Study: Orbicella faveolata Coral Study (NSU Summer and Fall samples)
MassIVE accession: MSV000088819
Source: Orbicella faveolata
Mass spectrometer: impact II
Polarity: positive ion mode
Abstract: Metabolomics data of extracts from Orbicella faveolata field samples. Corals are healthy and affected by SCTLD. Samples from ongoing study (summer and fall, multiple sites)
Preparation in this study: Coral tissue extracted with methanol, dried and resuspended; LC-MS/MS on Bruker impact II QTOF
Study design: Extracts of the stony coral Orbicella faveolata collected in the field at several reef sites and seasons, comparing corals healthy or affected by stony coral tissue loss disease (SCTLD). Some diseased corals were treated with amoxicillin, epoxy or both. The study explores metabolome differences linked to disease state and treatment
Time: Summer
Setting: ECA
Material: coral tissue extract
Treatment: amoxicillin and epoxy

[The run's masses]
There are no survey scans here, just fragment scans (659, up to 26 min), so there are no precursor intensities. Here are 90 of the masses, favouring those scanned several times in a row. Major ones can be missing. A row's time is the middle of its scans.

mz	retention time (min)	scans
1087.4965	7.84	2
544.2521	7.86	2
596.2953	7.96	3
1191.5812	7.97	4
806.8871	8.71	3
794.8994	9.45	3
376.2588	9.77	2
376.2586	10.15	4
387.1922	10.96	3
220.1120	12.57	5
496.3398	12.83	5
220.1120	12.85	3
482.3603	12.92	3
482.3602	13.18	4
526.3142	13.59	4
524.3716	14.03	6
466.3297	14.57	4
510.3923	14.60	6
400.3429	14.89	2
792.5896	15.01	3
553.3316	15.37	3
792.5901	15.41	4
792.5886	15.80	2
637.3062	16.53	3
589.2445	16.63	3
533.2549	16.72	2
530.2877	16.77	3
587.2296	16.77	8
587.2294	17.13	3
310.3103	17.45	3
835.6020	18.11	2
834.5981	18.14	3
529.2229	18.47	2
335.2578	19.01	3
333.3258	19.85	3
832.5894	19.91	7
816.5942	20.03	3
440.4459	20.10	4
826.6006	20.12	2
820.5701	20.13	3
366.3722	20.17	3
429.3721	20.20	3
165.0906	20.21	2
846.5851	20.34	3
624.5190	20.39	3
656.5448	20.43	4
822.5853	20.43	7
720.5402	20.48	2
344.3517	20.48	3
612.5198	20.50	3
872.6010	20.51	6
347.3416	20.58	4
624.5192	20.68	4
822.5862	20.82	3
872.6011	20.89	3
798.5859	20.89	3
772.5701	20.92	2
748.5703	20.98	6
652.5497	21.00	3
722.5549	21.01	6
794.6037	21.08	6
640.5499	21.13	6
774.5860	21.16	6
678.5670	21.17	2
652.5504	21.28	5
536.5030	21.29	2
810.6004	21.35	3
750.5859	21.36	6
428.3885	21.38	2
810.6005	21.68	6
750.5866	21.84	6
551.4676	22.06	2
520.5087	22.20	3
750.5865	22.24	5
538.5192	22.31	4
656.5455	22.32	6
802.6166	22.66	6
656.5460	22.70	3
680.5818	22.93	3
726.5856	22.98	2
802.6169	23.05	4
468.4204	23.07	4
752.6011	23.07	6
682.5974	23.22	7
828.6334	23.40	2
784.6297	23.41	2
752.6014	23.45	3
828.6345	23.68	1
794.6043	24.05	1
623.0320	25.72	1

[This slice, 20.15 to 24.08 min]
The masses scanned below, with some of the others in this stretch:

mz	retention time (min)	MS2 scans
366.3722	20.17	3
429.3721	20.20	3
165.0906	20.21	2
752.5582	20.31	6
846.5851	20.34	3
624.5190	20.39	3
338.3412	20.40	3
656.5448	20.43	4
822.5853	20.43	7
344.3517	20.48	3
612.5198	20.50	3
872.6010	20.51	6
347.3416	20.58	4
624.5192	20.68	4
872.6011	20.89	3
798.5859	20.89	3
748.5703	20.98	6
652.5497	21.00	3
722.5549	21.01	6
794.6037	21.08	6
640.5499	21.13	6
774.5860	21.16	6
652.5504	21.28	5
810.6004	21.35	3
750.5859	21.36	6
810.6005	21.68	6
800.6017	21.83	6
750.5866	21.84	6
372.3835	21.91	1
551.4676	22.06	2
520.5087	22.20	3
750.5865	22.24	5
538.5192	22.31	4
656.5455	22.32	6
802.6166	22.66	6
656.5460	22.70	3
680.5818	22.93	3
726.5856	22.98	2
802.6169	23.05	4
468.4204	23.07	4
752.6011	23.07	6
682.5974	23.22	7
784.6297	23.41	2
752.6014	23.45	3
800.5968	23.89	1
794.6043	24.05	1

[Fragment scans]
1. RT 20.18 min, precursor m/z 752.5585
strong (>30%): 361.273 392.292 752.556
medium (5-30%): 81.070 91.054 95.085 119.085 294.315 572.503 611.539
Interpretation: Composition C43H79NO7P+; not identified further. Confidence 1.00. Class: Glycerophospholipids.
Assigned peaks:
- 81.070 = C6H9+
- 91.054 = C7H7+
- 95.085 = C7H11+
- 119.085 = C9H11+
- 294.315 = C20H40N+
- 361.273 = C23H37O3+
- 392.292 = C20H43NO4P+
- 572.503 = C37H66NO3+
- 611.539 = C41H71O3+
- 752.556 = C43H79NO7P+ (precursor)

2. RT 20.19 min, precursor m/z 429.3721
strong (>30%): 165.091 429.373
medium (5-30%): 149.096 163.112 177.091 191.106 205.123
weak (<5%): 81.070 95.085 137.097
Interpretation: Composition C29H49O2+; not identified further. Confidence 0.98. Class: Prenol lipids.
Assigned peaks:
- 137.097 = C9H13O+
- 149.096 = C10H13O+
- 163.112 = C11H15O+
- 165.091 = C10H13O2+
- 177.091 = C11H13O2+
- 191.106 = C12H15O2+
- 205.123 = C13H17O2+
- 429.373 = C29H49O2+ (precursor)

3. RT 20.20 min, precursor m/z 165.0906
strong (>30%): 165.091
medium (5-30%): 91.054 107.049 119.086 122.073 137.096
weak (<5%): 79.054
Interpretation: Composition C10H13O2+; not identified further. Confidence 1.00.
Assigned peaks:
- 79.054 = C6H7+ (C4H6O2 lost)
- 91.054 = C7H7+ (C3H6O2 lost)
- 107.049 = C7H7O+ (C3H6O lost)
- 119.086 = C9H11+ (CH2O2 lost)
- 122.073 = C8H10O+•
- 137.096 = C9H13O+ (CO lost)
- 165.091 = C10H13O2+ (precursor)

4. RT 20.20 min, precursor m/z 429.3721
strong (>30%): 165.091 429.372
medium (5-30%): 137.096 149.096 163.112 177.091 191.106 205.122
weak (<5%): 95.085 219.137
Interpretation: Composition C29H49O2+; not identified further. Confidence 0.99. Class: Prenol lipids.
Assigned peaks:
- 137.096 = C9H13O+
- 149.096 = C10H13O+
- 163.112 = C11H15O+
- 165.091 = C10H13O2+
- 177.091 = C11H13O2+
- 191.106 = C12H15O2+
- 205.122 = C13H17O2+
- 429.372 = C29H49O2+ (precursor)
Ranked candidates:
- Cc1c(C)c2c(c(C)c1O)C=CC(C)(CCCC(C)CCCC(C)CCCC(C)C)O2 as [M+H]+, p=12%
- Tocopherylquinone, CC1=C(C)C(=O)C(CCC(C)(O)CCCC(C)CCCC(C)CCCC(C)C)=C(C)C1=O as [M+H-H2O]+, p=9%
- Cc1c(C)c2c(c(C)c1O)CCC(C)(CCCC(C)CCCC(C)CCCC(C)(C)O)O2 as [M+H-H2O]+, p=4%
- 13-hydroxy-alpha-tocopherol, Cc1c(C)c2c(c(C)c1O)CCC(C)(CCCC(C)CCCC(C)CCCC(C)CO)O2 as [M+H-H2O]+, p=3%
- something else, p=72%

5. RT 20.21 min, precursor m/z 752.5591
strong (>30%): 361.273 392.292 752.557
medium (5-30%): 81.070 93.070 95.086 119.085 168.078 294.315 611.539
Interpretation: Composition C43H79NO7P+; not identified further. Confidence 1.00. Class: Glycerophospholipids.
Assigned peaks:
- 81.070 = C6H9+
- 93.070 = C7H9+
- 95.086 = C7H11+
- 119.085 = C9H11+
- 168.078 = C5H15NO3P+
- 294.315 = C20H40N+
- 361.273 = C23H37O3+
- 392.292 = C20H43NO4P+
- 611.539 = C41H71O3+
- 752.557 = C43H79NO7P+ (precursor)

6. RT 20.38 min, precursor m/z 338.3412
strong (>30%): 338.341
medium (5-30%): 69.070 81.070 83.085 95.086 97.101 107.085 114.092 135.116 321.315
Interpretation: C22H43NO, [M+H]+: FA 22:1 amide or an isomer (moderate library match). The chain is known only by its carbons and double bonds. Compound class: fatty acid amide.
Assigned peaks:
- 69.070 = C5H9+
- 81.070 = C6H9+
- 83.085 = C6H11+
- 95.086 = C7H11+
- 97.101 = C7H13+
- 107.085 = C8H11+
- 114.092 = C6H12NO+
- 135.116 = C10H15+
- 321.315 = C22H41O+ (NH3 lost)
- 338.341 = C22H44NO+ (precursor)

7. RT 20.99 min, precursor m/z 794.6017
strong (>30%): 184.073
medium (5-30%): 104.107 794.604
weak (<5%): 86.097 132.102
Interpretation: Ion C46H85NO7P+, likely [M+H]+ of C46H84NO7P; structure open. Confidence 0.82. Class: Glycerophospholipids.
Assigned peaks:
- 86.097 = C5H12N+
- 104.107 = C5H14NO+
- 132.102 = C6H14NO2+
- 184.073 = C5H15NO4P+
- 794.604 = C46H85NO7P+ (precursor)

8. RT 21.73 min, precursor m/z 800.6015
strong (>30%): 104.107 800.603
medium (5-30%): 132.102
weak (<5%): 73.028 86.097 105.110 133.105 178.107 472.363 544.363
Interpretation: Best ion formula, uncertain: C48H82NO8+.
Assigned peaks:
- 86.097 = C5H12N+
- 104.107 = C5H14NO+
- 132.102 = C6H14NO2+
- 178.107 = C7H16NO4+
- 472.363 = C26H50NO6+
- 544.363 = C32H50NO6+
- 800.603 = C48H82NO8+ (precursor)

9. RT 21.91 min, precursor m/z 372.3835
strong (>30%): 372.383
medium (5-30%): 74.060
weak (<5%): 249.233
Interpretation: Best ion formula, uncertain: C23H50NO2+. Confidence 0.79. Class: Organonitrogen compounds.
Assigned peaks:
- 74.060 = C3H8NO+
- 372.383 = C23H50NO2+ (precursor)

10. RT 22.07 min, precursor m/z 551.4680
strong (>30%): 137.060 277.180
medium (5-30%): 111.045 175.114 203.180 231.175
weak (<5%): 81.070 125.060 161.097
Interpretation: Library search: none. Formula candidates: C34H63O5+ 0.82. If C34H63O5+: fragments: 277.180 C17H25O3+, 231.175 C16H23O+, 203.180 C15H23+, 137.060 C8H9O2+, 111.045 C6H7O2+.

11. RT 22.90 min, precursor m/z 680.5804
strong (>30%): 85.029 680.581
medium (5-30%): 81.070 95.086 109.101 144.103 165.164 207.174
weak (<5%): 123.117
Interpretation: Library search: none. Formula candidates: C41H78NO6+ 0.69. If C41H78NO6+: fragments: 207.174 C14H23O+, 165.164 C12H21+, 123.117 C9H15+, 109.101 C8H13+, 95.086 C7H11+, 85.029 C4H5O2+, 81.070 C6H9+.

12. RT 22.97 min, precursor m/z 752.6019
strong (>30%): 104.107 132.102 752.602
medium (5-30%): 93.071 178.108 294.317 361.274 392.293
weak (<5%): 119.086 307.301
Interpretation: Best ion formula, uncertain: C44H82NO8+.
Assigned peaks:
- 93.071 = C7H9+
- 104.107 = C5H14NO+
- 119.086 = C9H11+
- 132.102 = C6H14NO2+
- 178.108 = C7H16NO4+
- 294.317 = C20H40N+
- 307.301 = C21H39O+
- 361.274 = C23H37O3+
- 752.602 = C44H82NO8+ (precursor)

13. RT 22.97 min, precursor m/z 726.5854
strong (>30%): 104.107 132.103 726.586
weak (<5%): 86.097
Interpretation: Best ion formula, uncertain: C42H80NO8+.
Assigned peaks:
- 104.107 = C5H14NO+
- 132.103 = C6H14NO2+
- 726.586 = C42H80NO8+ (precursor)

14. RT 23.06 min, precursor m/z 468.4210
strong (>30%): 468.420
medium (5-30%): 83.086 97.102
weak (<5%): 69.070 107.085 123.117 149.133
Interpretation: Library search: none. Formula candidates: C32H54NO+ 0.89. Top candidate: [M+H]+ of C32H53NO. If C32H54NO+: peaks explained: 149.133 C11H17+, 123.117 C9H15+, 107.085 C8H11+, 97.102 C7H13+, 83.086 C6H11+, 69.070 C5H9+.

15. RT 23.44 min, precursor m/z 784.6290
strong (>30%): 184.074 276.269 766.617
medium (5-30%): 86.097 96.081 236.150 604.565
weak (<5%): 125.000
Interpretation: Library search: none. Formula: undetermined. Neutral losses: H2O to 766.617, C6H12O6 to 604.565. Low-mass fragments fit 96.081 C6H10N+, 86.097 C5H12N+.

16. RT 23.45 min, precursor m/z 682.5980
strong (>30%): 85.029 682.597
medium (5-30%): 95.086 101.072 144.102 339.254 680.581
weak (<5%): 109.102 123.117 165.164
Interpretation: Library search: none. Formula candidates: C41H80NO6+ 0.90. If C41H80NO6+: peaks explained: 339.254 C20H35O4+, 109.102 C8H13+, 95.086 C7H11+, 85.029 C4H5O2+.

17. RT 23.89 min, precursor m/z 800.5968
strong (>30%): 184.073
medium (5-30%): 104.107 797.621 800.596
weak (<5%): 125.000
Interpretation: Best ion formula, uncertain: C48H83NO6P+. Another ion of the same compound would help confirm this. Confidence 0.61.
Assigned peaks:
- 104.107 = C5H14NO+
- 184.073 = C5H15NO4P+
- 800.596 = C48H83NO6P+ (precursor)

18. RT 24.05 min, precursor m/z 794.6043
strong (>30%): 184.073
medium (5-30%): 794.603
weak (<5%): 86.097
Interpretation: Ion C46H85NO7P+, likely [M+H]+ of C46H84NO7P; structure open. Confidence 0.79.
Assigned peaks:
- 184.073 = C5H15NO4P+
- 794.603 = C46H85NO7P+ (precursor)

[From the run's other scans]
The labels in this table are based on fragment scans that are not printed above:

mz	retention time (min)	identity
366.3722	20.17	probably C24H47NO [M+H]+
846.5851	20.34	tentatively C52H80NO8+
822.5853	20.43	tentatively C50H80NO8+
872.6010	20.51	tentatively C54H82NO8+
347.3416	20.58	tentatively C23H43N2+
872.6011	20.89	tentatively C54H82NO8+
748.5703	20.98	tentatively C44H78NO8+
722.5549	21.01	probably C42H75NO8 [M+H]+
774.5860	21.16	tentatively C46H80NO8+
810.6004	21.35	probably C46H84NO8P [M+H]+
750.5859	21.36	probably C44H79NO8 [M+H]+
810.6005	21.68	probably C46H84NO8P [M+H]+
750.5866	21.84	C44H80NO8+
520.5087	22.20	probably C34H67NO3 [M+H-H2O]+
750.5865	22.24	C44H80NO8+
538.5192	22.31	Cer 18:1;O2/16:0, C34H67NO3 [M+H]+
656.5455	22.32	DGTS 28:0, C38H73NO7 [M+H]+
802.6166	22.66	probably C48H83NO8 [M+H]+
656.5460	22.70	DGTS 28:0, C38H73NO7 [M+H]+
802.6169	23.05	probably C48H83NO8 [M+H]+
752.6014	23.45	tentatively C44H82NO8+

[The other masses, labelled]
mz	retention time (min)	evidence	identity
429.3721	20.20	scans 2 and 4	C29H49O2+
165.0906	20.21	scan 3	C10H13O2+
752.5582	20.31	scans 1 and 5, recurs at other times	C43H79NO7P+ (perhaps background, or a peak's tail)
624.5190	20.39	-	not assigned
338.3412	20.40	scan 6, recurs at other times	tentatively FA 22:1 amide or an isomer, C22H43NO [M+H]+, usually a lab contaminant (perhaps background, or a peak's tail)
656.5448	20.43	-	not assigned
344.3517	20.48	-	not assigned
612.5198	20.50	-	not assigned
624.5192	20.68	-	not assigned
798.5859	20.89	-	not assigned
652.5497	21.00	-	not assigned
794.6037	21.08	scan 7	probably C46H84NO7P [M+H]+
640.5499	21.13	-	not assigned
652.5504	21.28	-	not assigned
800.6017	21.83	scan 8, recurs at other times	tentatively C48H82NO8+ (perhaps background, or a peak's tail)
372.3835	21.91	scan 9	tentatively C23H50NO2+
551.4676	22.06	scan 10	not assigned
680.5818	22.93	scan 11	not assigned
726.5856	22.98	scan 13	tentatively C42H80NO8+
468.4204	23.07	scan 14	not assigned
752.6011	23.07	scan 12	tentatively C44H82NO8+
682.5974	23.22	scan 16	not assigned
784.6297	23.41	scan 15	not assigned
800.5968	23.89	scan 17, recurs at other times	tentatively C48H83NO6P+ (perhaps background, or a peak's tail)
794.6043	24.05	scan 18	probably C46H84NO7P [M+H]+